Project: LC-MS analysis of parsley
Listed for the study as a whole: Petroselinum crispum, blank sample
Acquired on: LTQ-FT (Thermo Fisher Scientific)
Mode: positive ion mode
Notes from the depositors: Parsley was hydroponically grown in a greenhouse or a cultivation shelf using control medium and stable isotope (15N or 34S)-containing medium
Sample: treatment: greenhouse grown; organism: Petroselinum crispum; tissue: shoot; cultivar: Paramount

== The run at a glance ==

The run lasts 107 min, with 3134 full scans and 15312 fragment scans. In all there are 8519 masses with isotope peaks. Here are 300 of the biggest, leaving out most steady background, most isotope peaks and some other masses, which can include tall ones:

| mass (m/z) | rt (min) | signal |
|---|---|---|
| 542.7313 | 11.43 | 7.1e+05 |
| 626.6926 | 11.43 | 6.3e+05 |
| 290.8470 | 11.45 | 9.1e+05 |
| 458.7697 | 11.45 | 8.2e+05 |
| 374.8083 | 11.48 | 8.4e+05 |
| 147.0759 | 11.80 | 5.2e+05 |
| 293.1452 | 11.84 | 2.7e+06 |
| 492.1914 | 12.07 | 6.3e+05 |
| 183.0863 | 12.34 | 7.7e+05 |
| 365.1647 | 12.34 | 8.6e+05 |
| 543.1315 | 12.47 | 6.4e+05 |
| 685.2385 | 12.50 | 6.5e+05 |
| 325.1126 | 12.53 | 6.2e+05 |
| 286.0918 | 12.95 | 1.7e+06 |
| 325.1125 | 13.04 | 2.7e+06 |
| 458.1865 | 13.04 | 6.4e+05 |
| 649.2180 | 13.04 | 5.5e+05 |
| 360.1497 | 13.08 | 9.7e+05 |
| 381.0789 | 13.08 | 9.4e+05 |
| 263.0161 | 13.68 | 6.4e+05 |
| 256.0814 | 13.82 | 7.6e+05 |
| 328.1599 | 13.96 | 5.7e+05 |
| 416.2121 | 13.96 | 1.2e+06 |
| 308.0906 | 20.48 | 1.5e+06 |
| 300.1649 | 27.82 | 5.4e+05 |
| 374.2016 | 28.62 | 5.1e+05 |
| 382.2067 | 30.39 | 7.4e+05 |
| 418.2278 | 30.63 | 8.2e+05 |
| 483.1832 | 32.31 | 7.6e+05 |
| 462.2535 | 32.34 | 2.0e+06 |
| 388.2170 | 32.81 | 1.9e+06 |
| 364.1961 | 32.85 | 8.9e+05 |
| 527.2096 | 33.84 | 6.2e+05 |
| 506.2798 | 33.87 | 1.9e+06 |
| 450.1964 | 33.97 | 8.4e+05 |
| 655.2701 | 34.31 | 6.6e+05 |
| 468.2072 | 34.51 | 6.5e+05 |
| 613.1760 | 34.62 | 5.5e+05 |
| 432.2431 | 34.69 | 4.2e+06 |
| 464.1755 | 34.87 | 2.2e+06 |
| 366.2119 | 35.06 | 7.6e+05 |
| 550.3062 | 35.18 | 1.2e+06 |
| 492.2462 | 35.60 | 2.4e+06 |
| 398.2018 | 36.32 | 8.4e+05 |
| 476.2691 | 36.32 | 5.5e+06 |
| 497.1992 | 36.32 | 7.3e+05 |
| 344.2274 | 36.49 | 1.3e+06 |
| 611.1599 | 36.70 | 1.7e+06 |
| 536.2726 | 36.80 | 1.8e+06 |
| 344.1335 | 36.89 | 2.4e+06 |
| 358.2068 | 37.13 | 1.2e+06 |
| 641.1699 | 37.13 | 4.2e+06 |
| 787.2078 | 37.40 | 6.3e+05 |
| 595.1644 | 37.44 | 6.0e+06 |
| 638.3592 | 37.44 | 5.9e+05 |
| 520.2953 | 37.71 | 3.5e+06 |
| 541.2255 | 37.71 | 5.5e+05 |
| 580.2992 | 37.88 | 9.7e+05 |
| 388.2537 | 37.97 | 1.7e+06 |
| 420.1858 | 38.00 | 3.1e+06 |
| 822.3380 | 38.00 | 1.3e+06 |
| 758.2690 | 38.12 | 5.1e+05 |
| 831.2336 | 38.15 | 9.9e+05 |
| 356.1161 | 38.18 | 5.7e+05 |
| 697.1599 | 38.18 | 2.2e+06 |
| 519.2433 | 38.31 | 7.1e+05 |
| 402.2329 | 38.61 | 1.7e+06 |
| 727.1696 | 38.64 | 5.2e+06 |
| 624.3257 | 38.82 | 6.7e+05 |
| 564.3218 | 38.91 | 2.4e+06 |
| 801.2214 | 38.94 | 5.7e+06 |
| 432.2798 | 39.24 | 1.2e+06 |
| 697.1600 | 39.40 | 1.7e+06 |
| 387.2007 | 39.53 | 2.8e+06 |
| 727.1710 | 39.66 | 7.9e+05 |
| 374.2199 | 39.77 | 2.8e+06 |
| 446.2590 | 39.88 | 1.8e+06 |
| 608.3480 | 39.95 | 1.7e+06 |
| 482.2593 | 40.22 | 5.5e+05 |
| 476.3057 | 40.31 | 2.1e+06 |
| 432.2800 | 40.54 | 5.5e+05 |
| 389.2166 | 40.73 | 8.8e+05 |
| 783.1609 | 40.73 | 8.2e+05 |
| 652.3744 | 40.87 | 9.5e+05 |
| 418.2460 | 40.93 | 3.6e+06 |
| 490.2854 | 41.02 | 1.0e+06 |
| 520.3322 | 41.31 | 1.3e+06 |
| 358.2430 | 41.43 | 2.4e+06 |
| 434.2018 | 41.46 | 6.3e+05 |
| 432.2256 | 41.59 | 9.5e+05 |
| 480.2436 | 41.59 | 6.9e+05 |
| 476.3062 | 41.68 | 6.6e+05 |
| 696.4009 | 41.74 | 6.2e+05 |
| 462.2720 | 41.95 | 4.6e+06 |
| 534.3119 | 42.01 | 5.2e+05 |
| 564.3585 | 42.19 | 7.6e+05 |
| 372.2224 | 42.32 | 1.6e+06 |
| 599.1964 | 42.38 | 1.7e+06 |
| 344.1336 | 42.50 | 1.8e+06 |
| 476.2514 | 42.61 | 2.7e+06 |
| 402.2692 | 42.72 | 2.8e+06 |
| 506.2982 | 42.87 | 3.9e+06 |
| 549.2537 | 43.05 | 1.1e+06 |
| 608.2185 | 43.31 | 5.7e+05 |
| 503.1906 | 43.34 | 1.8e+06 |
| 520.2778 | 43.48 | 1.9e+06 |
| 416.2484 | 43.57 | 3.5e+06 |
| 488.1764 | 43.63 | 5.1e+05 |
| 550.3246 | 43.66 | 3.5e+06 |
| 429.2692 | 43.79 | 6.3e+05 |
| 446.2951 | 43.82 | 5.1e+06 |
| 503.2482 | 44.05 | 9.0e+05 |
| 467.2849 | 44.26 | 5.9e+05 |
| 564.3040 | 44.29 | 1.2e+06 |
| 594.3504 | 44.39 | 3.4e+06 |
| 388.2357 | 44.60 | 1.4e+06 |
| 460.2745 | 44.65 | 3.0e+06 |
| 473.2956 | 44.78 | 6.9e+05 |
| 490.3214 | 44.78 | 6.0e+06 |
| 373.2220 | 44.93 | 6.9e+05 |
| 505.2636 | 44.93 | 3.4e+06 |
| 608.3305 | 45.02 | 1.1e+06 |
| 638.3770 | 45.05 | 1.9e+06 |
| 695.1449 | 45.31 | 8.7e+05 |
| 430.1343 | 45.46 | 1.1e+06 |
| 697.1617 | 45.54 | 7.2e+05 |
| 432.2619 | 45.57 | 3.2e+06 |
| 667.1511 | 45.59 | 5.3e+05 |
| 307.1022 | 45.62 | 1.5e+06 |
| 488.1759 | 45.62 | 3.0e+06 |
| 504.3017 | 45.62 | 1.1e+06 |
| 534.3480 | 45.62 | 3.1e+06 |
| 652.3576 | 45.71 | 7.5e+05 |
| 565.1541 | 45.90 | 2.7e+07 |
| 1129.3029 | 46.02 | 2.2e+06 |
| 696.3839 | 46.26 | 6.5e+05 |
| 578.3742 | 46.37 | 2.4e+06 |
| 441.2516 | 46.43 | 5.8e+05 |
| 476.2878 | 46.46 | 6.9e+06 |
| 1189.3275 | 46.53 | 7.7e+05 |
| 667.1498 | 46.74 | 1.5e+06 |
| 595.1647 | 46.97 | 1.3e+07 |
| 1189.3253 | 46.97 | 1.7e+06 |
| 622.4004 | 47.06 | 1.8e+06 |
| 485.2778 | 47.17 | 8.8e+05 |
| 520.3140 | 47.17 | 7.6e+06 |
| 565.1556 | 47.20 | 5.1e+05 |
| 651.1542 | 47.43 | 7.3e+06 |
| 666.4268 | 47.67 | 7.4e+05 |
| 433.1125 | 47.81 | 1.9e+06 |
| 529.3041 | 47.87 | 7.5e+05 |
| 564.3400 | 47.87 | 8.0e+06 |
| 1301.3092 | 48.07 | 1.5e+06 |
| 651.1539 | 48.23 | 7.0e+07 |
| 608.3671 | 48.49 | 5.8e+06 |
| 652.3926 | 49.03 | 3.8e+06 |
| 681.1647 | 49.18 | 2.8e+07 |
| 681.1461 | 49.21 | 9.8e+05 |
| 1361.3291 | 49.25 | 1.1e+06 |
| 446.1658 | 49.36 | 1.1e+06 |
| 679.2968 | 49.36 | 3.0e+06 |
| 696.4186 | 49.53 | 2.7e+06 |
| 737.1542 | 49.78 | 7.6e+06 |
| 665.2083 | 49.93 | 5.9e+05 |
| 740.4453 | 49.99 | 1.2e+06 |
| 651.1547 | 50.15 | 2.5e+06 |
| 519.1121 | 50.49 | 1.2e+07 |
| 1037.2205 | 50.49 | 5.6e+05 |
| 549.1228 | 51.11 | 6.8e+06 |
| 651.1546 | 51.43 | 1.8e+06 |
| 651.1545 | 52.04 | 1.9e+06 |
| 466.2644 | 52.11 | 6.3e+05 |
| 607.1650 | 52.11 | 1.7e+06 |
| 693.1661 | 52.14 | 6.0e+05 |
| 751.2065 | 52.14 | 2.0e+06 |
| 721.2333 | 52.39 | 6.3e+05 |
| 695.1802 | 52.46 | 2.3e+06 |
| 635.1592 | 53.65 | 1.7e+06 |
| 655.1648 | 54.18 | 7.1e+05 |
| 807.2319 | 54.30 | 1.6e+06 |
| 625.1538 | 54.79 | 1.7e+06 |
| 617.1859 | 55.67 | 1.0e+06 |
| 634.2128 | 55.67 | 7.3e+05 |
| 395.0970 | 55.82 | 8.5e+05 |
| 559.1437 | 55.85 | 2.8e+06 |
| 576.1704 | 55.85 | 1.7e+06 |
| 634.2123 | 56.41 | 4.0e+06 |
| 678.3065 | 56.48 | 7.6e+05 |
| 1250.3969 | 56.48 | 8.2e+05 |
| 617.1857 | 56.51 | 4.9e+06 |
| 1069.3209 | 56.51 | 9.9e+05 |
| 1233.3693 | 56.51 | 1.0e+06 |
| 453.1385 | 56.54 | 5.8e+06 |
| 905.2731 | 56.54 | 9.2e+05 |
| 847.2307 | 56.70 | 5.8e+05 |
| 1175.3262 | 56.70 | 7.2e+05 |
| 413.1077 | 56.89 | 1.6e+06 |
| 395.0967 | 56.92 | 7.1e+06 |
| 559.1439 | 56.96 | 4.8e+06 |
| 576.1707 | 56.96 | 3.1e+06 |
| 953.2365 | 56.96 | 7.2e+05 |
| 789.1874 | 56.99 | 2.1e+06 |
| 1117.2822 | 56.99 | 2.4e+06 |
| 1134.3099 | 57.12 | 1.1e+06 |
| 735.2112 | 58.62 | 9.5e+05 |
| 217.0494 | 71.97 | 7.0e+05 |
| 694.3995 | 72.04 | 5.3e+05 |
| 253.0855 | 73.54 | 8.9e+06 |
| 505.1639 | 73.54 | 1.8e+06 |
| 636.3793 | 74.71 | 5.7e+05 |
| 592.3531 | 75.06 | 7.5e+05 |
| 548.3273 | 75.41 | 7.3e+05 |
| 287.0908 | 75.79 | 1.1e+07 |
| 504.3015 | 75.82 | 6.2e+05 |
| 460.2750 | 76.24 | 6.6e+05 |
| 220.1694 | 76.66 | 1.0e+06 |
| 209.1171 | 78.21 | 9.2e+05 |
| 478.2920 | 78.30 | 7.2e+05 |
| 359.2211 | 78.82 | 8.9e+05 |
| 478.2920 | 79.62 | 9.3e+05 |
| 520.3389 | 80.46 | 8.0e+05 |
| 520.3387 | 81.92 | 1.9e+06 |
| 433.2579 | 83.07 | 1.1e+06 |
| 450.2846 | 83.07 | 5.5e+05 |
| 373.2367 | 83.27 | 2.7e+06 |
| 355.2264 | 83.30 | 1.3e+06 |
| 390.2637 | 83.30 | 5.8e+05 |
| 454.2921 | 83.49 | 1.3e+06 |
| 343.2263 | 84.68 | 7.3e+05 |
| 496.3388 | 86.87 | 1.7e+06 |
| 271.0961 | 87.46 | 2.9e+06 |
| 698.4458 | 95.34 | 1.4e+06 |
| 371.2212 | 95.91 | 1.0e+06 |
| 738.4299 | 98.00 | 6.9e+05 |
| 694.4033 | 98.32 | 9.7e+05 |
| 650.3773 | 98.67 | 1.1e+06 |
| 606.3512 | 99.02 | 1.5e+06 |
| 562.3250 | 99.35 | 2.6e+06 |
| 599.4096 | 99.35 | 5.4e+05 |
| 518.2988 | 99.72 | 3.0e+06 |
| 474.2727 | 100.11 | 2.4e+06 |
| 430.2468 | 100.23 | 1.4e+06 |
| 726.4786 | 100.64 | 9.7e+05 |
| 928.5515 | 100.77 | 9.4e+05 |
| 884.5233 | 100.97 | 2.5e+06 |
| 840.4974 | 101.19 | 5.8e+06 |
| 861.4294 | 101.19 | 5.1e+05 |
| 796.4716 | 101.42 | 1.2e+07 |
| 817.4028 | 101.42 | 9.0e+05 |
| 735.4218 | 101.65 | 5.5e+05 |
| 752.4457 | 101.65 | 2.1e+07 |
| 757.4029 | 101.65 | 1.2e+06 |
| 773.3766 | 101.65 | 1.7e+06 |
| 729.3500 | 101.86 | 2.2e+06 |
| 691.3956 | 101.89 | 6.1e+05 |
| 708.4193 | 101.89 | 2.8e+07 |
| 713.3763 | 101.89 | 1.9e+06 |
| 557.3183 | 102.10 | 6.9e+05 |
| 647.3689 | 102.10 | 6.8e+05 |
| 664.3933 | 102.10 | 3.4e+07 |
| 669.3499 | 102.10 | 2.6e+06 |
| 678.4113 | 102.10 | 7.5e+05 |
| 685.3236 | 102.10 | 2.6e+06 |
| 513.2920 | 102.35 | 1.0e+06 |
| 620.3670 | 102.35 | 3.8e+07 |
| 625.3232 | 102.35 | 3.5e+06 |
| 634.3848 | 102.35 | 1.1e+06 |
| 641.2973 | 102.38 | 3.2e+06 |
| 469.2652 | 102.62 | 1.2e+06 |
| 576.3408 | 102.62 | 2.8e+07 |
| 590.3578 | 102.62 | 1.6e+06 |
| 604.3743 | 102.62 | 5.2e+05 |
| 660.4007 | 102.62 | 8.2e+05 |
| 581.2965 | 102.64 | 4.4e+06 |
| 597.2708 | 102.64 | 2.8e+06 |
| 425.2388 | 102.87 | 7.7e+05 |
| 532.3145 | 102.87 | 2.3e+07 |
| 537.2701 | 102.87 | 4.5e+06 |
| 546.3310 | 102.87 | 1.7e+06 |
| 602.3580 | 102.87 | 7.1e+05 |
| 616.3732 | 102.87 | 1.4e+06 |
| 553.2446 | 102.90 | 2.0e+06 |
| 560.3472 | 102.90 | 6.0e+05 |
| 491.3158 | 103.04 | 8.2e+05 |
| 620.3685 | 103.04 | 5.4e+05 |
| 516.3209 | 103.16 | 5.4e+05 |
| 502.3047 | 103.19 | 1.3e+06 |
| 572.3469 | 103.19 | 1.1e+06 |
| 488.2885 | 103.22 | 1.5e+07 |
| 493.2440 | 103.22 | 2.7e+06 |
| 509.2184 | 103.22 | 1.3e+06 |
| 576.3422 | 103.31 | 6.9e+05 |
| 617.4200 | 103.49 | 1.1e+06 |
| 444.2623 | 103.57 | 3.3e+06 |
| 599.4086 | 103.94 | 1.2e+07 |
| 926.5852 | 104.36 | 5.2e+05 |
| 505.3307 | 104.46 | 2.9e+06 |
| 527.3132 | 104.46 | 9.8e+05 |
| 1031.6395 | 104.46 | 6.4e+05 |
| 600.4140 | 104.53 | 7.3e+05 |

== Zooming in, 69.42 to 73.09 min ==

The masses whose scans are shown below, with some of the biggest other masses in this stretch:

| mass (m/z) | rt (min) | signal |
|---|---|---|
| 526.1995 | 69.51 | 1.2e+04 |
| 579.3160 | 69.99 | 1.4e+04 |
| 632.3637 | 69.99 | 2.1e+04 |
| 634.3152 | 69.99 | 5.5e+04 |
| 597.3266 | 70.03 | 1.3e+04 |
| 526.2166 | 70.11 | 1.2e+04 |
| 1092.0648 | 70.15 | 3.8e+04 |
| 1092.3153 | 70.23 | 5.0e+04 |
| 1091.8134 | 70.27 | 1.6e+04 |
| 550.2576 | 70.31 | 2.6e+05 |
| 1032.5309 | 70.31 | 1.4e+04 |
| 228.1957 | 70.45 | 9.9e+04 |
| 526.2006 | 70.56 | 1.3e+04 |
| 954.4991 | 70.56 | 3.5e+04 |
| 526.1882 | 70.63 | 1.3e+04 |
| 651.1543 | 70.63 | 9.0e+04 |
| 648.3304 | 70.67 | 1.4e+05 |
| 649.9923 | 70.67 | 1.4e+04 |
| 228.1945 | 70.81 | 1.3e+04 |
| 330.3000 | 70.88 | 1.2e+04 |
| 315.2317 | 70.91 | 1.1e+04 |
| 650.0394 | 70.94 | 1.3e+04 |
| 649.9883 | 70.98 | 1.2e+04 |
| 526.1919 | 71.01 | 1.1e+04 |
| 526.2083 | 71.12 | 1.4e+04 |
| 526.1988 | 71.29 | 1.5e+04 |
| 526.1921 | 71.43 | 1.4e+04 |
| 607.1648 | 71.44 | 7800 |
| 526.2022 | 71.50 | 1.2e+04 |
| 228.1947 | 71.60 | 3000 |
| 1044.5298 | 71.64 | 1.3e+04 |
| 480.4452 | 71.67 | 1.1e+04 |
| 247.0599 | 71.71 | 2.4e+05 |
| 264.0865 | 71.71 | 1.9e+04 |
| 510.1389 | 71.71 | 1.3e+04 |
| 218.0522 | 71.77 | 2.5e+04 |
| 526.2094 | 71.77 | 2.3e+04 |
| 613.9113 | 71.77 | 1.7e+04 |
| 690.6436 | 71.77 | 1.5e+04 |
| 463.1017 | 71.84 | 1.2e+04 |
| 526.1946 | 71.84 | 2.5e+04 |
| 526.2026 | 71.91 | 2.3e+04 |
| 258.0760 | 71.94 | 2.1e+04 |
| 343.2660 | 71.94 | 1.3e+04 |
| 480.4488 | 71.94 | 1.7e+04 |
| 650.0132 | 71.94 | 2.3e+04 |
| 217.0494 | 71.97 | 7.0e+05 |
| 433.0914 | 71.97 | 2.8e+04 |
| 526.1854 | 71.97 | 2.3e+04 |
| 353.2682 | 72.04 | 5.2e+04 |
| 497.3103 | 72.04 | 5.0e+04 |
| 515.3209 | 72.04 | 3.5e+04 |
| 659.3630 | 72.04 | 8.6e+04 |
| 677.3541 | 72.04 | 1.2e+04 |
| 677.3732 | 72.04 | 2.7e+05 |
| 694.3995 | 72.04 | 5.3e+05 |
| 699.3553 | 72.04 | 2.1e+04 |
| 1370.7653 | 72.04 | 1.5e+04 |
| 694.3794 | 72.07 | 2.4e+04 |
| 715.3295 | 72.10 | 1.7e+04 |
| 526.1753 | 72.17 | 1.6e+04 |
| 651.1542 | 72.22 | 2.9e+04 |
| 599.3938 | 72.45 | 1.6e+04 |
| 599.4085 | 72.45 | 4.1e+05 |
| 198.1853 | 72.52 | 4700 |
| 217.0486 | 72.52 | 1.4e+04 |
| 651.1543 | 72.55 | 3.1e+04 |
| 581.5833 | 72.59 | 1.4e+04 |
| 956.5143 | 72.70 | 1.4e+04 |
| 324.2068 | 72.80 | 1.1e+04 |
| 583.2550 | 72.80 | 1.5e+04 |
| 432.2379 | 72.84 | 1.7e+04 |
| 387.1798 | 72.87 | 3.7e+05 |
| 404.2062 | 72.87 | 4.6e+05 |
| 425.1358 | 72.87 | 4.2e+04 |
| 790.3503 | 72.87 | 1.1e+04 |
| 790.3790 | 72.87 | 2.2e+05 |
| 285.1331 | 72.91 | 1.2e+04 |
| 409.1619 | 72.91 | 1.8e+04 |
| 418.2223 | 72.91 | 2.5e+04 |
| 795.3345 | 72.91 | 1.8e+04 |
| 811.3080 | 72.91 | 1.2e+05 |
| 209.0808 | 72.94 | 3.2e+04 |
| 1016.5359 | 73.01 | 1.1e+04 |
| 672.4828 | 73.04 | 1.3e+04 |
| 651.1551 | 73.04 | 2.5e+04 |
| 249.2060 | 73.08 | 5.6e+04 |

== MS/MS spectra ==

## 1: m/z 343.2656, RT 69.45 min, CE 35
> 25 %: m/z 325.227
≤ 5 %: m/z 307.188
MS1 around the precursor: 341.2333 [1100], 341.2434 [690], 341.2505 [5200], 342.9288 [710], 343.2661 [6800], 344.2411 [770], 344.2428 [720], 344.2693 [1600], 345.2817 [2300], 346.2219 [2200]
Best ion formula, uncertain: C20H39O2S+. This scan alone may not settle the call. Some main peaks are unassigned, so the spectrum may be mixed.

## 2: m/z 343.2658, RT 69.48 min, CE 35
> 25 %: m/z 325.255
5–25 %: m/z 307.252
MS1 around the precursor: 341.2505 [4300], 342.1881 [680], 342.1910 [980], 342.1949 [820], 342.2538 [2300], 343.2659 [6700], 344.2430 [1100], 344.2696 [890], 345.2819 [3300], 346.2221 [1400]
Best ion formula, uncertain: C20H39O2S+. (p = 0.82).
Peak formulas, by exact mass:
- 325.255 C20H37OS+ loss of H2O

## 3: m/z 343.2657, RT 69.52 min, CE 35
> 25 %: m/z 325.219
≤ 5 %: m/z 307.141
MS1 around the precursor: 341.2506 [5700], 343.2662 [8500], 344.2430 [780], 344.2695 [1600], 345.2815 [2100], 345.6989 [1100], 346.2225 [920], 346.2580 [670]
Best ion formula, uncertain: C20H39O2S+. This scan alone may not settle the call. Some main peaks are unassigned, so the spectrum may be mixed.

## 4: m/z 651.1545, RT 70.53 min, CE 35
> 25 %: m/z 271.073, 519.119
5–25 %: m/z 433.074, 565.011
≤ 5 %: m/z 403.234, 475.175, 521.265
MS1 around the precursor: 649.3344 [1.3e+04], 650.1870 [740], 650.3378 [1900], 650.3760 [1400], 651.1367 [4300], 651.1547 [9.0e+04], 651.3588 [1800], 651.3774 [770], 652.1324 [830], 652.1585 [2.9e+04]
Ranked ion formulas (unconfirmed): C23H32N4O16P+, score 0.14.

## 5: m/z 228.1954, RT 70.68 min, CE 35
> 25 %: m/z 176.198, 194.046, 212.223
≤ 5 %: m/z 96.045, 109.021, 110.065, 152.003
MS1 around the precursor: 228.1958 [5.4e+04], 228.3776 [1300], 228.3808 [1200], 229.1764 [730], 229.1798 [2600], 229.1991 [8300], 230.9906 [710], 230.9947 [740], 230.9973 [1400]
Best ion formula, uncertain: C13H26NO2+. Some main peaks are unassigned, so the spectrum may be mixed.

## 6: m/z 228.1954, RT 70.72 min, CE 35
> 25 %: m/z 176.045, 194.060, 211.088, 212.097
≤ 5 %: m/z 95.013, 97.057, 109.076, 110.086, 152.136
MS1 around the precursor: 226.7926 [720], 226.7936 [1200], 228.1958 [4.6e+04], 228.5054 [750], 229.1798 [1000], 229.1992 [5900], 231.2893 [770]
Best ion formula, uncertain: C13H26NO2+. Some main peaks are unassigned, so the spectrum may be mixed.

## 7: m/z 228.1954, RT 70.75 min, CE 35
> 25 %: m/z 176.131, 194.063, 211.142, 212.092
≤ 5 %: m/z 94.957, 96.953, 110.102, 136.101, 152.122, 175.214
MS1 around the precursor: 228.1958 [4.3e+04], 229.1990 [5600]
Best ion formula, uncertain: C13H26NO2+. Some main peaks are unassigned, so the spectrum may be mixed.

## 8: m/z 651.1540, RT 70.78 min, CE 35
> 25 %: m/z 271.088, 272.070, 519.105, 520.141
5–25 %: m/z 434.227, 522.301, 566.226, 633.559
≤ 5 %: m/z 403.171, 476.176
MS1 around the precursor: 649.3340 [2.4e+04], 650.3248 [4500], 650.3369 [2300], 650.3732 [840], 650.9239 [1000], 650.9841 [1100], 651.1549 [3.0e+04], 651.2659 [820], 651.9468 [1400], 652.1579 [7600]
Ranked ion formulas (unconfirmed): C23H32N4O16P+, score 0.09.

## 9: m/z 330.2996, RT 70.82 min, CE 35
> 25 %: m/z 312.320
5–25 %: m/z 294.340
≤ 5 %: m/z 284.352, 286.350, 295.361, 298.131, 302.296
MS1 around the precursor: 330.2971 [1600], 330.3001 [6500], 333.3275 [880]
Best ion formula, uncertain: C19H40NO3+. This scan alone may not settle the call. Some main peaks are unassigned, so the spectrum may be mixed.

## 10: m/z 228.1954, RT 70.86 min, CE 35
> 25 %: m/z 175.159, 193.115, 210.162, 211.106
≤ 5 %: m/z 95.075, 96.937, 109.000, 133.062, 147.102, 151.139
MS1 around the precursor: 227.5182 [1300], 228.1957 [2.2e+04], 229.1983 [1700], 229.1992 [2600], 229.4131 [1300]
Best ion formula, uncertain: C13H26NO2+. Some main peaks are unassigned, so the spectrum may be mixed.

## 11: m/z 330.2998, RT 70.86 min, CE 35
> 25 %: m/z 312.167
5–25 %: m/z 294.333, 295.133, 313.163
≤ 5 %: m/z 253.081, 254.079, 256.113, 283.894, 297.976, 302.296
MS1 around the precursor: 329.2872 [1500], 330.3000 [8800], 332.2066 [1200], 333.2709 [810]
Best ion formula, uncertain: C19H40NO3+. Some main peaks are unassigned, so the spectrum may be mixed.

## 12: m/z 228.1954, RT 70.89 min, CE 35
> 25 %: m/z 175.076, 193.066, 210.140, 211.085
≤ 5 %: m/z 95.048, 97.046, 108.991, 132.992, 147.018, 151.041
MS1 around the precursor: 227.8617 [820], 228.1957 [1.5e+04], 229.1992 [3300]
Best ion formula, uncertain: C13H26NO2+. This scan alone may not settle the call. Some main peaks are unassigned, so the spectrum may be mixed.

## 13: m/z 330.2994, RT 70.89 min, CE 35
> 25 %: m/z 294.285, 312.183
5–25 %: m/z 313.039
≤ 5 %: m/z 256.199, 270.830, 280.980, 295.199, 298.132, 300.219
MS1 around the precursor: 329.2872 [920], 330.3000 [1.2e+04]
Best ion formula, uncertain: C19H40NO3+. This scan alone may not settle the call. Some main peaks are unassigned, so the spectrum may be mixed.

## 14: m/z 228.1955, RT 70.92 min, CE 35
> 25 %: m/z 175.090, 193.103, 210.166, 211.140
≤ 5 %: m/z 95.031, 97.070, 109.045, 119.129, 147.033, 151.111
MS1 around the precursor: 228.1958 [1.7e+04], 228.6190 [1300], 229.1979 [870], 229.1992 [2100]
Best ion formula, uncertain: C13H26NO2+. This scan alone may not settle the call. Some main peaks are unassigned, so the spectrum may be mixed.

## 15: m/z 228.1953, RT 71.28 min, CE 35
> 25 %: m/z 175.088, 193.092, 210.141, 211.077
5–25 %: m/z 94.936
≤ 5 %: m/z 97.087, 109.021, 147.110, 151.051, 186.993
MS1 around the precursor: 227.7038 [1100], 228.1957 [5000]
Best ion formula, uncertain: C13H26NO2+. This scan alone may not settle the call. Some main peaks are unassigned, so the spectrum may be mixed.

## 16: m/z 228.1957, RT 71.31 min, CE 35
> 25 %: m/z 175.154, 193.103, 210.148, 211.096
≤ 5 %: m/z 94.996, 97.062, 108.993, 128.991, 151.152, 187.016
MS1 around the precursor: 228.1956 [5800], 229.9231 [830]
Best ion formula, uncertain: C13H26NO2+. Some main peaks are unassigned, so the spectrum may be mixed.

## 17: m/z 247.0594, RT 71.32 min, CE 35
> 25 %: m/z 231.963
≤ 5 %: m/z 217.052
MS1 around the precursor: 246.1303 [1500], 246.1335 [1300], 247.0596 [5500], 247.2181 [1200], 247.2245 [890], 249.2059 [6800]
Ion formula C13H11O5+; adduct and structure open. This scan alone may not settle the call. Some main peaks are unassigned, so the spectrum may be mixed.

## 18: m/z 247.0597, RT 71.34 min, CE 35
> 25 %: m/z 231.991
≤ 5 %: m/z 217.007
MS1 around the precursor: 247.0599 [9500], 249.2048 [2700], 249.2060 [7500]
Ion formula C13H11O5+; adduct and structure open. This scan alone may not settle the call. Some main peaks are unassigned, so the spectrum may be mixed.

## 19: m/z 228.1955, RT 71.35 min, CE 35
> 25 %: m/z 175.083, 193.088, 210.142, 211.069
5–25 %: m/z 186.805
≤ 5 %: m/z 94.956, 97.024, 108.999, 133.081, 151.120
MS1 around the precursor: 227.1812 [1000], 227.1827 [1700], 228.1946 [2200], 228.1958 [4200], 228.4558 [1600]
Best ion formula, uncertain: C13H26NO2+. Some main peaks are unassigned, so the spectrum may be mixed.

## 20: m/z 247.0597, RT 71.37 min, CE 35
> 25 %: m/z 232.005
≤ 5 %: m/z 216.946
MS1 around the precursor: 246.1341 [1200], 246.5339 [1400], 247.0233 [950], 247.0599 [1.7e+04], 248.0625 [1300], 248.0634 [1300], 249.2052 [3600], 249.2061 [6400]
Ion formula C13H11O5+; adduct and structure open. This scan alone may not settle the call. Some main peaks are unassigned, so the spectrum may be mixed.

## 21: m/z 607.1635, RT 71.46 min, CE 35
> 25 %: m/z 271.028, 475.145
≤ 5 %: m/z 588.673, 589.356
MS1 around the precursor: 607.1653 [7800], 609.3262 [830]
Ranked ion formulas (unconfirmed): C26H32NaO15+, score 0.72. If right, neutral C26H32O15, [M+Na]+.

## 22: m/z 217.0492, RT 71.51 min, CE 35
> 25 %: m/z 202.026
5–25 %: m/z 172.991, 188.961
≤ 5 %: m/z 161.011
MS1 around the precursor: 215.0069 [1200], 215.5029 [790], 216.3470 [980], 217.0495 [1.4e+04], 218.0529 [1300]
Best ion formula, uncertain: C12H9O4+. (p = 0.78).
Candidates for C12H8O4 [M+H]+, with the chance of each:
- 0.26 Bergapten, COc1c2ccoc2cc2oc(=O)ccc12
- 0.05 methoxsalen, COc1c2occc2cc2ccc(=O)oc12
- 0.03 Isobergaptene, COc1cc2occc2c2oc(=O)ccc12
- 0.66 other
Peak formulas, by exact mass:
- 202.026 C11H6O4+•

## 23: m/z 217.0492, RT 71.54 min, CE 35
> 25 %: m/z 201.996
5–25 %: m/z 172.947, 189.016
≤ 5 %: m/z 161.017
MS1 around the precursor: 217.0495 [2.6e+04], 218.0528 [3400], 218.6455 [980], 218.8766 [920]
Best ion formula, uncertain: C12H9O4+. This scan alone may not settle the call. Some main peaks are unassigned, so the spectrum may be mixed.

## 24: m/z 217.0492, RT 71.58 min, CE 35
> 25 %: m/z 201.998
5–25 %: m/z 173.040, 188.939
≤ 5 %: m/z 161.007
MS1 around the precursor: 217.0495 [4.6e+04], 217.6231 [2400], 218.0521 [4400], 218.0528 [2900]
Best ion formula, uncertain: C12H9O4+. This scan alone may not settle the call. Some main peaks are unassigned, so the spectrum may be mixed.

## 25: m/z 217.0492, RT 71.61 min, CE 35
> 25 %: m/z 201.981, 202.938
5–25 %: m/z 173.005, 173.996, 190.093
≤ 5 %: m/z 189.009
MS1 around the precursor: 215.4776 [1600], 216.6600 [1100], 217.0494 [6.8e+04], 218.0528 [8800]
Best ion formula, uncertain: C12H9O4+. This scan alone may not settle the call. Some main peaks are unassigned, so the spectrum may be mixed.

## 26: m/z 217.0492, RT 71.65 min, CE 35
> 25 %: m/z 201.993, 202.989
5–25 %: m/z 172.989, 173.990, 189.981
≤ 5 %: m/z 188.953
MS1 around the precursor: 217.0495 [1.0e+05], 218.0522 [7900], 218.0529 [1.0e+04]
Best ion formula, uncertain: C12H9O4+. This scan alone may not settle the call. Some main peaks are unassigned, so the spectrum may be mixed.

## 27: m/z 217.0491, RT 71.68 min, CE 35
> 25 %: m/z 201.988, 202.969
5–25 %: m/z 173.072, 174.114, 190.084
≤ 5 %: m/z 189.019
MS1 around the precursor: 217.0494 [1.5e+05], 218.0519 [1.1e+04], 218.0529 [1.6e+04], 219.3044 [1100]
Ion formula C12H9O4+; adduct and structure open. This scan alone may not settle the call. Some main peaks are unassigned, so the spectrum may be mixed.

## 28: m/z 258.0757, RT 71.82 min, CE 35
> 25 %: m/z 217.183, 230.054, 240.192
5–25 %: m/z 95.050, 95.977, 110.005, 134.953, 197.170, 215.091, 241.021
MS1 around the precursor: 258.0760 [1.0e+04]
Best ion formula, uncertain: C14H12NO4+. This ion alone may not settle the call. Some main peaks are unassigned, so the spectrum may be mixed.

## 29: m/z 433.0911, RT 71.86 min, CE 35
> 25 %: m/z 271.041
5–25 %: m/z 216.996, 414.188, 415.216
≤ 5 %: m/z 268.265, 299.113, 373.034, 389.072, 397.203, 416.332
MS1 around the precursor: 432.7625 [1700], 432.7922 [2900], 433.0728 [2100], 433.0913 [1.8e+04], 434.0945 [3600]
Ranked ion formulas (unconfirmed): C16H21N2O10S+, score 0.26.

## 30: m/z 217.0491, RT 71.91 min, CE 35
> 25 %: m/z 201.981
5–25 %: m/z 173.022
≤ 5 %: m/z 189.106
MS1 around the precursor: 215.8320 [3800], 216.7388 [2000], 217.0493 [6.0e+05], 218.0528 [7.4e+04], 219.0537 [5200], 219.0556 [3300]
Ion formula C12H9O4+; adduct and structure open. This scan alone may not settle the call. Some main peaks are unassigned, so the spectrum may be mixed.

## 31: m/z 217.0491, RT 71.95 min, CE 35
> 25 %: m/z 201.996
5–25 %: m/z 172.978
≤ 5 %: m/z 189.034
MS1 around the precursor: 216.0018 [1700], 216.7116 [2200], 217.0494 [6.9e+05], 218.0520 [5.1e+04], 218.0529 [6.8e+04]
Ion formula C12H9O4+; adduct and structure open. This scan alone may not settle the call. Some main peaks are unassigned, so the spectrum may be mixed.

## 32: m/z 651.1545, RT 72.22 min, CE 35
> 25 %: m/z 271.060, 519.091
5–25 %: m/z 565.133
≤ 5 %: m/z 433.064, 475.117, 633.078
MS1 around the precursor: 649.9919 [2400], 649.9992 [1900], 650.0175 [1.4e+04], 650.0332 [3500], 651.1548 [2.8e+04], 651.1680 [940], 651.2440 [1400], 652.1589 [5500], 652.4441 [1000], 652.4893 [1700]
Ranked ion formulas (unconfirmed): C23H32N4O16P+, score 0.24.

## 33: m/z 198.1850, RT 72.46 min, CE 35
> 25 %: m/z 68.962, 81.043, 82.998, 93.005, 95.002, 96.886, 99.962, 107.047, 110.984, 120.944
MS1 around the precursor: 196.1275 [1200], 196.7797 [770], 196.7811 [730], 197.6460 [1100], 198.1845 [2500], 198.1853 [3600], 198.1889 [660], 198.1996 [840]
Best ion formula, uncertain: C12H24NO+. Some main peaks are unassigned, so the spectrum may be mixed. The spectrum may be mixed.

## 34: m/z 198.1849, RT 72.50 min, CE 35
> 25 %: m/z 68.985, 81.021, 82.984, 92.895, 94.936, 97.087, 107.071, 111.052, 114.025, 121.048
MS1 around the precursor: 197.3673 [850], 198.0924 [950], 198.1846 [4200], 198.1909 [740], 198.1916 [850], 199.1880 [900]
Unassigned.

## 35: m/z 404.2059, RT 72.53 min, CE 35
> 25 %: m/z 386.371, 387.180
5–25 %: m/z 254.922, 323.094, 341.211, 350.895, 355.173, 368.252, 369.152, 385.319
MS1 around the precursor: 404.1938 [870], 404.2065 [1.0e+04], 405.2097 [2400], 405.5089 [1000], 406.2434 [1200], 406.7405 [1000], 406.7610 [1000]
Best ion formula, uncertain: C22H30NO6+.

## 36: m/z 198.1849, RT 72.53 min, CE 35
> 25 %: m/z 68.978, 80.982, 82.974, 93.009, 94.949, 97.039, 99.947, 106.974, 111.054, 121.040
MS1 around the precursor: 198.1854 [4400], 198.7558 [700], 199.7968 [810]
Best ion formula, uncertain: C12H24NO+. Some main peaks are unassigned, so the spectrum may be mixed.

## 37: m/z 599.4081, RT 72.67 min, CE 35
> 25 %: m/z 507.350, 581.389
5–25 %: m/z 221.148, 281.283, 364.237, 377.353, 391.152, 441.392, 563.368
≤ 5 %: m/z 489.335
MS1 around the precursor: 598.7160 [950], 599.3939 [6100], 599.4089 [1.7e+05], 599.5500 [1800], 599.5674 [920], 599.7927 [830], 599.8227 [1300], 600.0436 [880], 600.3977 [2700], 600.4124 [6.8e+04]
Best ion formula, uncertain: C40H55O4+. This spectrum alone may not be enough to confirm it.

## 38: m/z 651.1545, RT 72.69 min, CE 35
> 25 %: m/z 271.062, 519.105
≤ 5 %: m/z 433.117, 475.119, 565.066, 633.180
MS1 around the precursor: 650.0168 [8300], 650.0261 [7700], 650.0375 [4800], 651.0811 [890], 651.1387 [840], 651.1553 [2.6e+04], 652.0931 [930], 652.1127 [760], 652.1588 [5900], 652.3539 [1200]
Best ion formula, uncertain: C29H31O17+. This spectrum alone may not be enough to confirm it.

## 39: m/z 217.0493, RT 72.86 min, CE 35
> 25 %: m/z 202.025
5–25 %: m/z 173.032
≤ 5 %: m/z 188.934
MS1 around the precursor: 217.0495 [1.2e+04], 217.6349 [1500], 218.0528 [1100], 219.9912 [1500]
Ranked ion formulas (unconfirmed): C12H9O4+, score 0.90. If right, neutral C12H8O4, [M+H]+.

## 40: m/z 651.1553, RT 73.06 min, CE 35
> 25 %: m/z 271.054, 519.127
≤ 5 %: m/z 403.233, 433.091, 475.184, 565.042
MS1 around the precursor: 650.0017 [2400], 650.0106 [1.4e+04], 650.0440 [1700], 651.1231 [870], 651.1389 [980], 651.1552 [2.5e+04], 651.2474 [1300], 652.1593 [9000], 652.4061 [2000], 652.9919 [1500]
Best ion formula, uncertain: C29H31O17+. (p = 0.51).
Candidates, with the chance of each:
- 0.12 Malonylapiin, O=C(O)CC(=O)OCC1OC(Oc2cc(O)c3c(=O)cc(-c4ccc(O)cc4)oc3c2)C(OC2OCC(O)(CO)C2O)C(O)C1O as [M+H]+
- 0.04 O=C(O)CC(=O)OCC1OC(Oc2cc3c(O)cc(O)cc3[o+]c2-c2ccc(O)cc2)C(OC2OCC(O)C(O)C2O)C(O)C1O as [M]+
- 0.03 Apigenin 7-O-(6''-malonyl-apiosyl-glucoside), O=C(O)CC(=O)OCC1OC(OCC2OC(Oc3cc(O)c4c(=O)cc(-c5ccc(O)cc5)oc4c3)C(O)C(O)C2O)C(O)C1O as [M+H]+
- 0.81 other
Peak formulas, by exact mass:
- 519.127 C28H23O10+

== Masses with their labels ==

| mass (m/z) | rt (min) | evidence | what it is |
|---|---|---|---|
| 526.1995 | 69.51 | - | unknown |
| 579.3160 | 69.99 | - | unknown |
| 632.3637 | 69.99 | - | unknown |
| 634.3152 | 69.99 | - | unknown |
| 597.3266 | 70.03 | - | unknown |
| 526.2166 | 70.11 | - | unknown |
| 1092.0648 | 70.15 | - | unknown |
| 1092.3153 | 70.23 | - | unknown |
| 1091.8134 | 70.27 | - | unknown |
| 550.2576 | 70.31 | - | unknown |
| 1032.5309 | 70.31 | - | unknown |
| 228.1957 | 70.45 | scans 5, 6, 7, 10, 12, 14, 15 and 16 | tentatively C13H26NO2+ (the spectrum may be mixed) |
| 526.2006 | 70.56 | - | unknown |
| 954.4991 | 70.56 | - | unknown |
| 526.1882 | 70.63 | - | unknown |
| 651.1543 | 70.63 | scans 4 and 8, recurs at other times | unknown (perhaps background, or a peak's tail) |
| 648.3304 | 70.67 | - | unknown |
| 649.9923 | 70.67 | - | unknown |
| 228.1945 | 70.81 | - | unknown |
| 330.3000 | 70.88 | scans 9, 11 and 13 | tentatively C19H40NO3+ (the spectrum may be mixed) |
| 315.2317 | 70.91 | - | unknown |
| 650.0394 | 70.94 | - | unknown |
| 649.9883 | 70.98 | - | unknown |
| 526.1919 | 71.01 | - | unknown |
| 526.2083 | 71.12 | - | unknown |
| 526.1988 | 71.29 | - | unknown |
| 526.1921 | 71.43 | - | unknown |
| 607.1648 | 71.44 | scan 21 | unknown |
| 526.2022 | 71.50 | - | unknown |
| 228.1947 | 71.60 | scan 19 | tentatively C13H26NO2+ (the spectrum may be mixed) |
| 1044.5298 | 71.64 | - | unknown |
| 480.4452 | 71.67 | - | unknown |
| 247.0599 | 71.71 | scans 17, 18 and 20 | probably C13H11O5+ (the spectrum may be mixed), which with 264.0865 and 510.1389 fits [M+H]+ of C13H10O5 |
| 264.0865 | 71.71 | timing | probably [M+NH4]+ of the molecule that gives 247.0599 (C13H10O5) |
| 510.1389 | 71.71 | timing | probably [2M+NH4]+ of the molecule that gives 247.0599 (C13H10O5) |
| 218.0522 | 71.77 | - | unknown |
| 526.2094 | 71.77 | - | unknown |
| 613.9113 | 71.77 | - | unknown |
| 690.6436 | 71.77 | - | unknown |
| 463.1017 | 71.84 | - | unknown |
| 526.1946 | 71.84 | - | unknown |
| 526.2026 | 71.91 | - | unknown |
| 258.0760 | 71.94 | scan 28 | tentatively C14H12NO4+ (the spectrum may be mixed) |
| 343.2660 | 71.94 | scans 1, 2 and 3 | tentatively C20H39O2S+ (the spectrum may be mixed) |
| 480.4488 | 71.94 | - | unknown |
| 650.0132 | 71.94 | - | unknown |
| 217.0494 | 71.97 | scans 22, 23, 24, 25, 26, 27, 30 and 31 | tentatively C12H9O4+ |
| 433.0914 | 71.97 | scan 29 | unknown |
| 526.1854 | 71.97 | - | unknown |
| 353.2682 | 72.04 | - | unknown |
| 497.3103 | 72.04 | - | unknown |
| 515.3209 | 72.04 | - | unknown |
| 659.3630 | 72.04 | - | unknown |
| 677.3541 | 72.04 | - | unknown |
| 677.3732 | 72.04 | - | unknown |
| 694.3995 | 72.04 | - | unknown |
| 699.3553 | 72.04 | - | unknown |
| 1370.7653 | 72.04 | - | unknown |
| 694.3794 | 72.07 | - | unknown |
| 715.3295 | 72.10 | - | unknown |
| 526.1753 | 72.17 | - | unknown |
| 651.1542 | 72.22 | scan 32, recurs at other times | unknown (perhaps background, or a peak's tail) |
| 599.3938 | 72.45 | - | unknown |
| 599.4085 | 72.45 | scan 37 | tentatively C40H55O4+ |
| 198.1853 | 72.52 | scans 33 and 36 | tentatively C12H24NO+ (the spectrum may be mixed) |
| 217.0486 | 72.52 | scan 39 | unknown |
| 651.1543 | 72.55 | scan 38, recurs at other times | tentatively C29H31O17+ (perhaps background, or a peak's tail) |
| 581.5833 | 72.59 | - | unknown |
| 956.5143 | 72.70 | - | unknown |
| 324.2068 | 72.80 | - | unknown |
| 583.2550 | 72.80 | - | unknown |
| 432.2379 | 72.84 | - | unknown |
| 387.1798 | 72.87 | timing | probably [M+H]+ of the molecule that gives 404.2062 (tentatively C22H26O6) |
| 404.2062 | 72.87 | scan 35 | tentatively C22H30NO6+, which with 387.1798, 409.1619, 425.1358, 795.3345, 790.3790 and 811.3080 fits [M+NH4]+ of C22H26O6 |
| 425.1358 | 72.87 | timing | probably [M+K]+ of the molecule that gives 404.2062 (tentatively C22H26O6) |
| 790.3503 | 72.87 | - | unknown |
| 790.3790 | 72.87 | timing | probably [2M+NH4]+ of the molecule that gives 404.2062 (tentatively C22H26O6) |
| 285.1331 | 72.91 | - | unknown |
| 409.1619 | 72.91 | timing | probably [M+Na]+ of the molecule that gives 404.2062 (tentatively C22H26O6) |
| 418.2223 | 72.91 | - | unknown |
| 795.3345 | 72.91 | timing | probably [2M+Na]+ of the molecule that gives 404.2062 (tentatively C22H26O6) |
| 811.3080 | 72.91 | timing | probably [2M+K]+ of the molecule that gives 404.2062 (tentatively C22H26O6) |
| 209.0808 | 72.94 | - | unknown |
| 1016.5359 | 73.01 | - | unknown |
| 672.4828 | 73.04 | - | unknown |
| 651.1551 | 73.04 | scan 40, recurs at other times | tentatively C29H31O17+ (perhaps background, or a peak's tail) |
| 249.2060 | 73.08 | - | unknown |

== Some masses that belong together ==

- At 71.71 min, 3 masses probably come from one molecule, C13H10O5: 247.0599 [M+H]+, 264.0865 [M+NH4]+ and 510.1389 [2M+NH4]+.
- At 72.87 min, 7 masses probably come from one molecule, C22H26O6: 404.2062 [M+NH4]+, 387.1798 [M+H]+, 409.1619 [M+Na]+, 425.1358 [M+K]+, 795.3345 [2M+Na]+, 790.3790 [2M+NH4]+ and 811.3080 [2M+K]+.